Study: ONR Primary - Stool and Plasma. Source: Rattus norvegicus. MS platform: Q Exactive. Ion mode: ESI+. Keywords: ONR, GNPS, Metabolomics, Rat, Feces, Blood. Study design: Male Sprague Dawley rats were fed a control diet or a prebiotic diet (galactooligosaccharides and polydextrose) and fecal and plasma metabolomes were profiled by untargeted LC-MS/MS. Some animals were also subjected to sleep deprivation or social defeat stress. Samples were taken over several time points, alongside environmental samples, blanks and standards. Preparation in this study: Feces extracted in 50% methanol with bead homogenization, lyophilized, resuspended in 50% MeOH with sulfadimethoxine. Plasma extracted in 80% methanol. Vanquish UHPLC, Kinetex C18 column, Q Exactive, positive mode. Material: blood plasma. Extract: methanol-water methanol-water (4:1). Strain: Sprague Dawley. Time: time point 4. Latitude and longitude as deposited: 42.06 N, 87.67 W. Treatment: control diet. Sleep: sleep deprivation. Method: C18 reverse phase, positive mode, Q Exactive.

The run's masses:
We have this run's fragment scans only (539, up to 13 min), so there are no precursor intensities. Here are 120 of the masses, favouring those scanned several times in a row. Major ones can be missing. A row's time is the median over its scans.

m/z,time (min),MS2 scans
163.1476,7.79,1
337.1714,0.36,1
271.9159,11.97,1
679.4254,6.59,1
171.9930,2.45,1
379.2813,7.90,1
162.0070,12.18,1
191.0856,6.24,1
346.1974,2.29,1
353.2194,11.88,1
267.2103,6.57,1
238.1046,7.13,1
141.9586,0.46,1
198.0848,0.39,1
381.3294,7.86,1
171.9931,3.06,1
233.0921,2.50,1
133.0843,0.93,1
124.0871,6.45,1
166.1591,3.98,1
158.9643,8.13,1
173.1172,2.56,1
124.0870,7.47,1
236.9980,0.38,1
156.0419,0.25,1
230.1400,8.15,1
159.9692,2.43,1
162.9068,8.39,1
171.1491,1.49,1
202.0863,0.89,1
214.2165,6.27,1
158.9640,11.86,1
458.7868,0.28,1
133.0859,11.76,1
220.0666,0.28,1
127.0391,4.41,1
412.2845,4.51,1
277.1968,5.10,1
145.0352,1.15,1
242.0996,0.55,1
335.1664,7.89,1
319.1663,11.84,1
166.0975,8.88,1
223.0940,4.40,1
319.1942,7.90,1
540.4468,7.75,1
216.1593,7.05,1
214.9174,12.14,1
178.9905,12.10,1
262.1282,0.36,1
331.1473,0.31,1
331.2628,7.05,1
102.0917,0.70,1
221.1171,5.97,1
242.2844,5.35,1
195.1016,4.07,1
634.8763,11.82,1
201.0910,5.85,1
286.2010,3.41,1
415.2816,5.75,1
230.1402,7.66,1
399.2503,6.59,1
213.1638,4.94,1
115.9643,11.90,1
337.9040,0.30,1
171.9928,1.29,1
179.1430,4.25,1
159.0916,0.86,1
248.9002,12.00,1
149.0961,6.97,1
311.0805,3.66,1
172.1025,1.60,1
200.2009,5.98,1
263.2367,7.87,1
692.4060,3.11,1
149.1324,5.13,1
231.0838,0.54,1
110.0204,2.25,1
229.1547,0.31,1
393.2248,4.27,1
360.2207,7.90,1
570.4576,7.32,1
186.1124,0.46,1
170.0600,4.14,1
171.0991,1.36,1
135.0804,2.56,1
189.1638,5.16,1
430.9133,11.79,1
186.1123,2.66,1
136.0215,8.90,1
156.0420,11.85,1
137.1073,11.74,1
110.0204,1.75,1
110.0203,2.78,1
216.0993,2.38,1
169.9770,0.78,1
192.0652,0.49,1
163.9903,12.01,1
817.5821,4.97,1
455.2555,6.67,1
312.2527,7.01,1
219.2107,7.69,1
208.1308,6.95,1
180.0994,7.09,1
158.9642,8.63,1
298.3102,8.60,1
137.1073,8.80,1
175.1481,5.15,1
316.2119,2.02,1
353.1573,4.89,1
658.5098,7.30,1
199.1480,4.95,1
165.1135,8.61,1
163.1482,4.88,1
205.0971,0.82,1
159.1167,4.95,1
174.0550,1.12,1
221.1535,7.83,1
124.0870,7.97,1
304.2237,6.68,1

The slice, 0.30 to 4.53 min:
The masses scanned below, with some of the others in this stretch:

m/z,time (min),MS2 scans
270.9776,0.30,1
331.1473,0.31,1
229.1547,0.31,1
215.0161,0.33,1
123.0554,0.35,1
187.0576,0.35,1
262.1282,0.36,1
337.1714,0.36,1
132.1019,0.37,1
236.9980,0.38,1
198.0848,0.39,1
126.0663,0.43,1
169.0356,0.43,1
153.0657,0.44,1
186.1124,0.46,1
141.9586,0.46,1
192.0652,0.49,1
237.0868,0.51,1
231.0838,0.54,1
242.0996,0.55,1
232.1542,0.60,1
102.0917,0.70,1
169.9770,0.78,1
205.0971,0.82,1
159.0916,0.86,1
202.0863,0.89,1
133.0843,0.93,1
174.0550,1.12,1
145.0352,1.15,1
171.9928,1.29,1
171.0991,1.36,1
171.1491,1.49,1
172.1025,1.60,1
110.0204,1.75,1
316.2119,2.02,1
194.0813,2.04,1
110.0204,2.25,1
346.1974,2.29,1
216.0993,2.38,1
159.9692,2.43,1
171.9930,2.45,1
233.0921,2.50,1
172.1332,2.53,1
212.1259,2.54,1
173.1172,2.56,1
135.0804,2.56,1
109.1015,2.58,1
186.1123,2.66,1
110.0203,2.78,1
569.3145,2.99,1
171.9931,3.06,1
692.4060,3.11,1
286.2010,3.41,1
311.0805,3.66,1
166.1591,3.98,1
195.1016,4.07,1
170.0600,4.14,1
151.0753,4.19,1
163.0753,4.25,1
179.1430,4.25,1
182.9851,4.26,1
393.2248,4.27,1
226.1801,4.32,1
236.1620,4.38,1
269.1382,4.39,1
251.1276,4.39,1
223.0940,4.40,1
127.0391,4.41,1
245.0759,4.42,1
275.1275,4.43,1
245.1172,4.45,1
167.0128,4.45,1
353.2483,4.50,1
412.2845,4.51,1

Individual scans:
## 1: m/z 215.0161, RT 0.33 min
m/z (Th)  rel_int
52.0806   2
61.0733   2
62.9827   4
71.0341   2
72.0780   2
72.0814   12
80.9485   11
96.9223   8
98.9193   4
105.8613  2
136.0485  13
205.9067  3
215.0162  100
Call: Best ion formula, uncertain: C6H8NaO7+. This spectrum alone may not be enough to confirm it.

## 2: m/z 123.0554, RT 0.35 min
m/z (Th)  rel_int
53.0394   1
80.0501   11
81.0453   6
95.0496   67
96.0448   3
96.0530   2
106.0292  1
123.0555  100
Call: Ion formula C6H7N2O+; adduct and structure open.

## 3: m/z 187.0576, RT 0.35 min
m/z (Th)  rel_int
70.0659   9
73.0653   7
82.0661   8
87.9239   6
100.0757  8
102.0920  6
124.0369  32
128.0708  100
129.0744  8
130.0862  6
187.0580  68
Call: Best ion formula, uncertain: C6H12NaO5+. Another ion of the same compound would help confirm this.

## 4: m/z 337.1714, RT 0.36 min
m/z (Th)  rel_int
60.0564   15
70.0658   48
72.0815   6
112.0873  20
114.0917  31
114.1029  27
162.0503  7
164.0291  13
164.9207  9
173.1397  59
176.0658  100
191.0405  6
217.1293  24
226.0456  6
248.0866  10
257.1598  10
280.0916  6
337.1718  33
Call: Ion C12H25N4O7+, likely [M+H]+ of C12H24N4O7; structure open. A better scan would help confirm this.
Peak assignments: 337.1718 = C12H25N4O7+ (precursor); 217.1293 = C8H17N4O3+; 191.0405 = C4H7N4O5+; 173.1397 = C7H17N4O+; 162.0503 = C4H8N3O4+; 114.1029 = C5H12N3+; 114.0917 = C6H12NO+; 112.0873 = C5H10N3+; 72.0815 = C4H10N+; 70.0658 = C4H8N+
Possible structures for C12H24N4O7 [M+H]+ (probability): N2-Fructopyranosylarginine, N=C(N)NCCCC(NCC1(O)OCC(O)C(O)C1O)C(=O)O (9%); NC(N)=NCCCC(NCC(=O)C(O)C(O)C(O)CO)C(=O)O (5%); NC(N)=NCCCC(NC1C(O)OC(CO)C(O)C1O)C(=O)O (3%); none of these (83%)

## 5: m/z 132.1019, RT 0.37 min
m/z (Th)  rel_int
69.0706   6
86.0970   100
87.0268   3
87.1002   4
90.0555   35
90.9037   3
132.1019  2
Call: [M+H]+ of C6H13NO2; a weak lead is Leucine, CC(C)CC(N)C(=O)O or something close to it. Class: Carboxylic acids and derivatives.
Peak assignments: 132.1019 = C6H14NO2+ (precursor); 90.0555 = C3H8NO2+ (loss of C3H6); 86.0970 = C5H12N+ (loss of CH2O2); 69.0706 = C5H9+ (loss of CH5NO2)

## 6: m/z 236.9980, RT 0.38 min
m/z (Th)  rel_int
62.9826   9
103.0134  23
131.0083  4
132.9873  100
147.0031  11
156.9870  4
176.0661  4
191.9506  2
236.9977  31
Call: Likely inorganic or metal-containing ion. A better scan would help confirm this.

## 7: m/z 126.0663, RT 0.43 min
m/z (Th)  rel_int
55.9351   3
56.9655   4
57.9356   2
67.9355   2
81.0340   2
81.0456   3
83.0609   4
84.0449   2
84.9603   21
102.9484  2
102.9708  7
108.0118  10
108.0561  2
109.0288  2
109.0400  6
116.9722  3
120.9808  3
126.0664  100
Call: Ion C5H8N3O+, likely [M+H]+ of C5H7N3O; structure open.

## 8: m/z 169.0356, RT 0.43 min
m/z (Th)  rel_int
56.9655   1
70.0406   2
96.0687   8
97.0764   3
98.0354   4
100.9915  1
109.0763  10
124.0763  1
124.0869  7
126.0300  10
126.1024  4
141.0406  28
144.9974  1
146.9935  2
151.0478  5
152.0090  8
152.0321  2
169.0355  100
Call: [M+H]+ of C5H4N4O3, probably Uric acid, O=c1[nH]c(=O)c2[nH]c(O)nc2[nH]1. Class: Imidazopyrimidines.
Peak assignments: 169.0355 = C5H5N4O3+ (precursor); 141.0406 = C4H5N4O2+ (loss of CO); 126.0300 = C4H4N3O2+ (loss of HNCO); 98.0354 = C3H4N3O+ (loss of C2HNO2)
Possible structures for C5H4N4O3 [M+H]+ (probability): Uric acid, O=c1[nH]c(=O)c2[nH]c(O)nc2[nH]1 (85%); 2,4-dihydro-1H-pyrazolo[4,3-d]pyrimidine-3,5,7-trione, O=c1[nH]c(=O)c2[nH][nH]c(=O)c2[nH]1 (4%); none of these (11%)

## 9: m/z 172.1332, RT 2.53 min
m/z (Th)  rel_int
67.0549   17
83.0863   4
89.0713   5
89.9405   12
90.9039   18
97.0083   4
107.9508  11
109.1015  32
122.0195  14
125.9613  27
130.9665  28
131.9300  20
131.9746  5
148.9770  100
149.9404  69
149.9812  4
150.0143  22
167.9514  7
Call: Best ion formula, uncertain: C9H18NO2+. Some main peaks are unassigned, so the spectrum may be mixed.

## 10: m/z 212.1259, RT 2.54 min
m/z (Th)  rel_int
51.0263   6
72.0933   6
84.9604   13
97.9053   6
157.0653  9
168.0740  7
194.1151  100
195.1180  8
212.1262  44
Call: Neutral losses: H2O to 194.1151. Ranked ion formulas (unconfirmed): C9H19NNaO3+, score 0.10. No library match.

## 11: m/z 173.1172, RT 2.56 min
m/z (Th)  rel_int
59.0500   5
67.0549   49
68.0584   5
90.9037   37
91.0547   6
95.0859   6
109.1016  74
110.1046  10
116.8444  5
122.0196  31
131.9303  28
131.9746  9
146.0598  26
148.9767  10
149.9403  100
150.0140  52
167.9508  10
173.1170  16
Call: Ion C9H17O3+, likely [M+H]+ of C9H16O3; structure open. Some main peaks are unassigned, so the spectrum may be mixed.

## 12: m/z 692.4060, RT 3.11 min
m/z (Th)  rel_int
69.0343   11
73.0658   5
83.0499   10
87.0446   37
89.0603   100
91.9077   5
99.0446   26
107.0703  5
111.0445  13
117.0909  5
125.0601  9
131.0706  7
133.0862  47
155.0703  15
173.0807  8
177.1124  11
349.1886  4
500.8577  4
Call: Ion C30H62NO16+, likely [M+NH4]+ of C30H58O16; structure open.
Peak assignments: 177.1124 = C8H17O4+; 173.0807 = C8H13O4+; 155.0703 = C8H11O3+; 133.0862 = C6H13O3+; 131.0706 = C6H11O3+; 125.0601 = C7H9O2+; 117.0909 = C6H13O2+; 111.0445 = C6H7O2+; 107.0703 = C4H11O3+; 99.0446 = C5H7O2+; 89.0603 = C4H9O2+; 87.0446 = C4H7O2+; 83.0499 = C5H7O+; 73.0658 = C4H9O+; 69.0343 = C4H5O+

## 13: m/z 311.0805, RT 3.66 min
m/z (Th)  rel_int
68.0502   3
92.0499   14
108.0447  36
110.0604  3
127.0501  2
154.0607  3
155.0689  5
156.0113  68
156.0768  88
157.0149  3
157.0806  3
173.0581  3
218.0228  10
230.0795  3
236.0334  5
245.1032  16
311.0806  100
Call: [M+H]+, C12H14N4O4S, COc1cc(NS(=O)(=O)c2ccc(N)cc2)nc(OC)n1, Sulfadimethoxine [level 2] Ambiguous: Sulfadoxine (COc1ncnc(NS(=O)(=O)c2ccc(N)cc2)c1OC) fits too. (Benzenoids / Benzene and substituted derivatives).
Peak assignments: 311.0806 = C12H15N4O4S+ (precursor); 245.1032 = C12H13N4O2+ (loss of H2O2S); 218.0228 = C6H8N3O4S+ (loss of C6H7N); 156.0768 = C6H10N3O2+; 156.0113 = C6H6NO2S+; 154.0607 = C6H8N3O2+; 127.0501 = C5H7N2O2+; 110.0604 = C6H8NO+; 108.0447 = C6H6NO+; 92.0499 = C6H6N+

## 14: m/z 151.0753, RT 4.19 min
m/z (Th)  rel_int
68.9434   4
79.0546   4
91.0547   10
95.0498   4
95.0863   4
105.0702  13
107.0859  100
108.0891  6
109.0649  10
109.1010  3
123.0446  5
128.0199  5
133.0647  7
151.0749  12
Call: Ion C9H11O2+, likely [M+H]+ of C9H10O2; structure open. Class: Benzene and substituted derivatives.
Peak assignments: 151.0749 = C9H11O2+ (precursor); 133.0647 = C9H9O+ (loss of H2O); 123.0446 = C7H7O2+ (loss of C2H4); 109.0649 = C7H9O+ (loss of C2H2O); 107.0859 = C8H11+ (loss of CO2); 105.0702 = C8H9+ (loss of CH2O2); 95.0863 = C7H11+ (loss of C2O2); 91.0547 = C7H7+ (loss of C2H4O2)
Possible structures for C9H10O2 [M+H]+ (probability): 3,4-Dimethylbenzoic acid, Cc1ccc(C(=O)O)cc1C (23%); Hydrocinnamic acid, O=C(O)CCc1ccccc1 (9%); 3,5-dimethylbenzoic acid, Cc1cc(C)cc(C(=O)O)c1 (8%); 2,3-dimethylbenzoic acid, Cc1cccc(C(=O)O)c1C (7%); 2,4-dimethylbenzoic acid, Cc1ccc(C(=O)O)c(C)c1 (5%); none of these (48%)

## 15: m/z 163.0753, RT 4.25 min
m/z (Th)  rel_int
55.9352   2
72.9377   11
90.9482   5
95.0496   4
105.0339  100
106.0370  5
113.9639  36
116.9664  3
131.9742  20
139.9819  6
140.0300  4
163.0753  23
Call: Ion formula C10H11O2+; adduct and structure open.
Peak assignments: 163.0753 = C10H11O2+ (precursor); 105.0339 = C7H5O+ (loss of C3H6O)

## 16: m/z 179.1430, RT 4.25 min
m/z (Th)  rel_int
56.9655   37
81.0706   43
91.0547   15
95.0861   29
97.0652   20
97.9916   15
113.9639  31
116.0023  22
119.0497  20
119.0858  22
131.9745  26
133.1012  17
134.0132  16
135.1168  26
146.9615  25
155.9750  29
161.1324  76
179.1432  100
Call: Ion formula C12H19O+; adduct and structure open.
Peak assignments: 179.1432 = C12H19O+ (precursor); 161.1324 = C12H17+ (loss of H2O); 135.1168 = C10H15+ (loss of C2H4O); 133.1012 = C10H13+ (loss of C2H6O); 119.0858 = C9H11+ (loss of C3H8O); 97.0652 = C6H9O+ (loss of C6H10); 95.0861 = C7H11+ (loss of C5H8O); 91.0547 = C7H7+ (loss of C5H12O); 81.0706 = C6H9+ (loss of C6H10O)

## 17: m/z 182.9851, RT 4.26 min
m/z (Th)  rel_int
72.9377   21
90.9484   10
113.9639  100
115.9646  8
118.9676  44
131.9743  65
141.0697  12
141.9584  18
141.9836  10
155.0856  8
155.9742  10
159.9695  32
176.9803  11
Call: Likely inorganic or metal-containing ion.

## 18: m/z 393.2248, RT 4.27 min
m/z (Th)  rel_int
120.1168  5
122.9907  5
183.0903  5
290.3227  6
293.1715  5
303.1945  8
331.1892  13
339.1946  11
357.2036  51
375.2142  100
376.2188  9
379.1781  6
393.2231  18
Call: Tentatively TXB2, CCCCCC(O)C=CC1OC(O)CC(O)C1CC=CCCCC(=O)O (C20H34O6, [M+Na]+). Class: Fatty Acyls.
Peak assignments: 393.2231 = C20H34NaO6+ (precursor); 375.2142 = C20H32NaO5+ (loss of H2O); 331.1892 = C18H28NaO4+ (loss of C2H6O2); 303.1945 = C17H28NaO3+ (loss of C3H6O3)
Possible structures for C20H34O6 [M+Na]+ (probability): TXB2, CCCCCC(O)C=CC1OC(O)CC(O)C1CC=CCCCC(=O)O (53%); 6-keto-PGF1a, CCCCCC(O)C=CC1C(O)CC(O)C1CC(=O)CCCCC(=O)O (8%); none of these (39%)

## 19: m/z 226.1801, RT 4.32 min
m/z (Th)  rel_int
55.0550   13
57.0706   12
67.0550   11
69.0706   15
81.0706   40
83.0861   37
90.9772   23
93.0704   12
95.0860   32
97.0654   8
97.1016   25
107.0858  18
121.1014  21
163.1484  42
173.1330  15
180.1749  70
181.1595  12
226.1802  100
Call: Ion formula C13H24NO2+; adduct and structure open.
Peak assignments: 226.1802 = C13H24NO2+ (precursor); 181.1595 = C12H21O+ (loss of CH3NO); 180.1749 = C12H22N+ (loss of CH2O2); 173.1330 = C13H17+ (loss of 2 H2O + NH3); 163.1484 = C12H19+ (loss of CH5NO2); 121.1014 = C9H13+; 107.0858 = C8H11+; 97.1016 = C7H13+; 97.0654 = C6H9O+; 95.0860 = C7H11+; 93.0704 = C7H9+; 83.0861 = C6H11+; 81.0706 = C6H9+; 69.0706 = C5H9+; 67.0550 = C5H7+; 57.0706 = C4H9+; 55.0550 = C4H7+

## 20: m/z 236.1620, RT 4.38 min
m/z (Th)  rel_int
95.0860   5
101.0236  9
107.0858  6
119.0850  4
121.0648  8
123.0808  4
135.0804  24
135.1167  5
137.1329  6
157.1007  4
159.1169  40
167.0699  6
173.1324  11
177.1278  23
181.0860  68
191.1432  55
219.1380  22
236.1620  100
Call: Small ions: 137.1329 C10H17+, 95.0860 C7H11+. No confident formula. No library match.

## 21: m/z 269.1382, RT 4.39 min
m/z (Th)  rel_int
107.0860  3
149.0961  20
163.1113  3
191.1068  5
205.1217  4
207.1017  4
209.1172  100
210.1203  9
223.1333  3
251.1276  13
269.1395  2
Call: Ion formula C14H21O5+; adduct and structure open.
Peak assignments: 269.1395 = C14H21O5+ (precursor); 251.1276 = C14H19O4+ (loss of H2O); 209.1172 = C12H17O3+ (loss of C2H4O2); 191.1068 = C12H15O2+ (loss of C2H6O3); 149.0961 = C10H13O+

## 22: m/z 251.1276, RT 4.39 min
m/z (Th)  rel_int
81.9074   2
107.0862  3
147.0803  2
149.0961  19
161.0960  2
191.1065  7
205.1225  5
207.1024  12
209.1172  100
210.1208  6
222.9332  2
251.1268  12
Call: Ion C14H19O4+, likely [M+H]+ of C14H18O4; structure open.
Peak assignments: 251.1268 = C14H19O4+ (precursor); 209.1172 = C12H17O3+ (loss of C2H2O); 207.1024 = C12H15O3+ (loss of C2H4O); 205.1225 = C13H17O2+ (loss of CH2O2); 191.1065 = C12H15O2+ (loss of C2H4O2); 149.0961 = C10H13O+
Possible structures for C14H18O4 [M+H]+ (probability): CC(=O)Oc1c(C)c(C)c2c(c1C)CCC(O)O2 (6%); 4,5-diacetyl-1,7,7-trimethylbicyclo[2.2.1]heptane-2,3-dione, CC(=O)C1CC2(C)C(=O)C(=O)C1(C(C)=O)C2(C)C (5%); 3-(2,5-dihydroxy-3,4,6-trimethylphenyl)pentane-2,4-dione, CC(=O)C(C(C)=O)c1c(C)c(O)c(C)c(C)c1O (4%); CC(=O)OC(C)=C1COC2(C)C=C(C)C(=O)CC12 (4%); (6-acetyloxy-2,7-dimethylocta-2,6-dien-4-yn-3-yl) acetate, CC(=O)OC(C#CC(OC(C)=O)=C(C)C)=C(C)C (4%); none of these (77%)

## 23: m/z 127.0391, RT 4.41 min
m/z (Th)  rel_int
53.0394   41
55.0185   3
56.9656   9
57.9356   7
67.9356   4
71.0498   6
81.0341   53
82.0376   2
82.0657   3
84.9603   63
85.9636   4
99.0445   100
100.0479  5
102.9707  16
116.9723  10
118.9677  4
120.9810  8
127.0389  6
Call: Ion formula C6H7O3+; adduct and structure open.
Peak assignments: 127.0389 = C6H7O3+ (precursor); 99.0445 = C5H7O2+ (loss of CO); 81.0341 = C5H5O+ (loss of CH2O2); 71.0498 = C4H7O+ (loss of C2O2); 53.0394 = C4H5+ (loss of C2H2O3)

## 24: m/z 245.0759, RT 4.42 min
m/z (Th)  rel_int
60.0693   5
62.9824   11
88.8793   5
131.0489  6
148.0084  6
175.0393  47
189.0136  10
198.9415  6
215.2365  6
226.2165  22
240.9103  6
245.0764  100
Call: Neutral losses: C4H8 to 189.0136. Small ions: 131.0489 C9H7O+. No confident formula. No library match.

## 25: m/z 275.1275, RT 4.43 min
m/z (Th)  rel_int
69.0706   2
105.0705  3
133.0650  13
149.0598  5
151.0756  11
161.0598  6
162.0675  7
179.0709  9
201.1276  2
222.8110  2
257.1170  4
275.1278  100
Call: Ion formula C16H19O4+; adduct and structure open.
Peak assignments: 275.1278 = C16H19O4+ (precursor); 257.1170 = C16H17O3+ (loss of H2O); 201.1276 = C14H17O+ (loss of C2H2O3); 179.0709 = C10H11O3+ (loss of C6H8O); 162.0675 = C10H10O2+•; 161.0598 = C10H9O2+; 151.0756 = C9H11O2+; 149.0598 = C9H9O2+; 133.0650 = C9H9O+; 105.0705 = C8H9+; 69.0706 = C5H9+

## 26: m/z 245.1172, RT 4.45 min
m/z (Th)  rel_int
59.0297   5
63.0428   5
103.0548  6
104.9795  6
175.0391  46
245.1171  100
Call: Ion C15H17O3+, likely [M+H]+ of C15H16O3; structure open.
Peak assignments: 245.1171 = C15H17O3+ (precursor); 175.0391 = C10H7O3+ (loss of C5H10); 103.0548 = C8H7+
Possible structures for C15H16O3 [M+H]+ (probability): 4-pentoxynaphthalene-1,2-dione, CCCCCOC1=CC(=O)C(=O)c2ccccc21 (22%); 2-pentoxynaphthalene-1,4-dione, CCCCCOC1=CC(=O)c2ccccc2C1=O (12%); 2-pentan-2-yloxynaphthalene-1,4-dione, CCCC(C)OC1=CC(=O)c2ccccc2C1=O (5%); none of these (61%)

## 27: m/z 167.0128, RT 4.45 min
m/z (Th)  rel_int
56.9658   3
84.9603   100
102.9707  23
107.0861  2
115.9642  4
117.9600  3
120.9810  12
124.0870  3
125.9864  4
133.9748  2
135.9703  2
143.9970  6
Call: Likely inorganic or metal-containing ion.

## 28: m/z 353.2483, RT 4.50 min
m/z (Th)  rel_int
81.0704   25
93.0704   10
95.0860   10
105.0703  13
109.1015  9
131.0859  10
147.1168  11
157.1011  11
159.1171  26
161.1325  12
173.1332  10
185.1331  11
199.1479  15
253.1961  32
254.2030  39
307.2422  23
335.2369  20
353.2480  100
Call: Ion formula C24H33O2+; adduct and structure open. Class: Steroids and steroid derivatives.
Peak assignments: 353.2480 = C24H33O2+ (precursor); 335.2369 = C24H31O+ (loss of H2O); 307.2422 = C23H31+ (loss of CH2O2); 254.2030 = C19H26+•; 253.1961 = C19H25+; 199.1479 = C15H19+; 185.1331 = C14H17+; 173.1332 = C13H17+; 161.1325 = C12H17+; 159.1171 = C12H15+; 157.1011 = C12H13+; 147.1168 = C11H15+; 131.0859 = C10H11+; 109.1015 = C8H13+; 105.0703 = C8H9+; 95.0860 = C7H11+; 93.0704 = C7H9+; 81.0704 = C6H9+

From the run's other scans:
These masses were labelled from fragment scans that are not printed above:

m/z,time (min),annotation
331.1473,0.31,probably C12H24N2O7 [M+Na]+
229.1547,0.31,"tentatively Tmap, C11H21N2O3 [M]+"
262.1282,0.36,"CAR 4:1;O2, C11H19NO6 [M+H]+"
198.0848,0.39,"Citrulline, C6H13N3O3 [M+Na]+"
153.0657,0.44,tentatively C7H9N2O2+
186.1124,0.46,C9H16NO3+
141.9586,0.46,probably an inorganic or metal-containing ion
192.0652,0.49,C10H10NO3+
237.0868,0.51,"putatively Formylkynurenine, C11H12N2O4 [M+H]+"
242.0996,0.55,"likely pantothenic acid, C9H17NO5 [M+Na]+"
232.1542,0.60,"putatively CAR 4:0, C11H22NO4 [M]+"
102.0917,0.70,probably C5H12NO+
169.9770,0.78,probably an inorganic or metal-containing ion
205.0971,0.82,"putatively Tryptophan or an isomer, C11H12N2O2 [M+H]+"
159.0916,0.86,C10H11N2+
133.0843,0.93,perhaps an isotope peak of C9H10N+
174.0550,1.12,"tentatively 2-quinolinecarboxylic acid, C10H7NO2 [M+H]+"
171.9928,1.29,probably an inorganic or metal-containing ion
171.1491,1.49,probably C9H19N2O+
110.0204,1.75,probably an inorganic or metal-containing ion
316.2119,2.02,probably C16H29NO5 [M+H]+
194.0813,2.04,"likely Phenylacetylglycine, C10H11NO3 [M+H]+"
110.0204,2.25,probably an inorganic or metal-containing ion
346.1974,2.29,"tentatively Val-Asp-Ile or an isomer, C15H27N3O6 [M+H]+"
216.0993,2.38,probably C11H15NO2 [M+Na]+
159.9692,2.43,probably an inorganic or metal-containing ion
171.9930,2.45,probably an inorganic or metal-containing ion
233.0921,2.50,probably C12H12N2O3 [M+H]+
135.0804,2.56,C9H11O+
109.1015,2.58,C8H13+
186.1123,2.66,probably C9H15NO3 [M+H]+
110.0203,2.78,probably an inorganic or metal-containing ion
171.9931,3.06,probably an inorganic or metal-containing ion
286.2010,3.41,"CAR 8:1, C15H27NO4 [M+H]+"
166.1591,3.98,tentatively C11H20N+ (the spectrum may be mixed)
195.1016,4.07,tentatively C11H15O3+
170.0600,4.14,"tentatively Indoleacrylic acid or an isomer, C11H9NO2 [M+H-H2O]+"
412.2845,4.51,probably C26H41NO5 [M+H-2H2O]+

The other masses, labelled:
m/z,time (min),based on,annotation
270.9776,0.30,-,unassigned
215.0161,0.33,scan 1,tentatively C6H8NaO7+
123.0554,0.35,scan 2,probably C6H7N2O+
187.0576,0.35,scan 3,tentatively C6H12NaO5+
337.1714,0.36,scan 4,probably C12H24N4O7 [M+H]+
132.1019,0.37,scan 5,"tentatively Leucine or an isomer, C6H13NO2 [M+H]+"
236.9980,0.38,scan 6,probably an inorganic or metal-containing ion
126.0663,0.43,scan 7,probably C5H7N3O [M+H]+
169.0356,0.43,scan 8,"likely Uric acid, C5H4N4O3 [M+H]+"
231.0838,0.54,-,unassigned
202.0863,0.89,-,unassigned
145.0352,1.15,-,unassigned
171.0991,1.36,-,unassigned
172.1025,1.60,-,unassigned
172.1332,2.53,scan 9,tentatively C9H18NO2+ (the spectrum may be mixed)
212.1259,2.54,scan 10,unassigned
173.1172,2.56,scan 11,probably C9H16O3 [M+H]+ (the spectrum may be mixed)
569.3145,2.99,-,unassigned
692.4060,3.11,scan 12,probably C30H58O16 [M+NH4]+
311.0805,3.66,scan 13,"putatively Sulfadimethoxine or an isomer, C12H14N4O4S [M+H]+, often an added standard"
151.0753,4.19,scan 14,probably C9H10O2 [M+H]+
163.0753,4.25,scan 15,C10H11O2+
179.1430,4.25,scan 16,C12H19O+
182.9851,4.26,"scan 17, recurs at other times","probably an inorganic or metal-containing ion (perhaps background, or a peak's tail)"
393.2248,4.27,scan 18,"tentatively TXB2, C20H34O6 [M+Na]+"
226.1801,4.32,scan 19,C13H24NO2+
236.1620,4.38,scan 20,unassigned
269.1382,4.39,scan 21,C14H21O5+
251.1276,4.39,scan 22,probably C14H18O4 [M+H]+
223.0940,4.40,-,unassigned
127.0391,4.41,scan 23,C6H7O3+
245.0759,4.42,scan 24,unassigned
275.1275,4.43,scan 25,C16H19O4+
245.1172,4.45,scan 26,probably C15H16O3 [M+H]+
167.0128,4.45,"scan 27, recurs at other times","probably an inorganic or metal-containing ion (perhaps background, or a peak's tail)"
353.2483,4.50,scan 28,C24H33O2+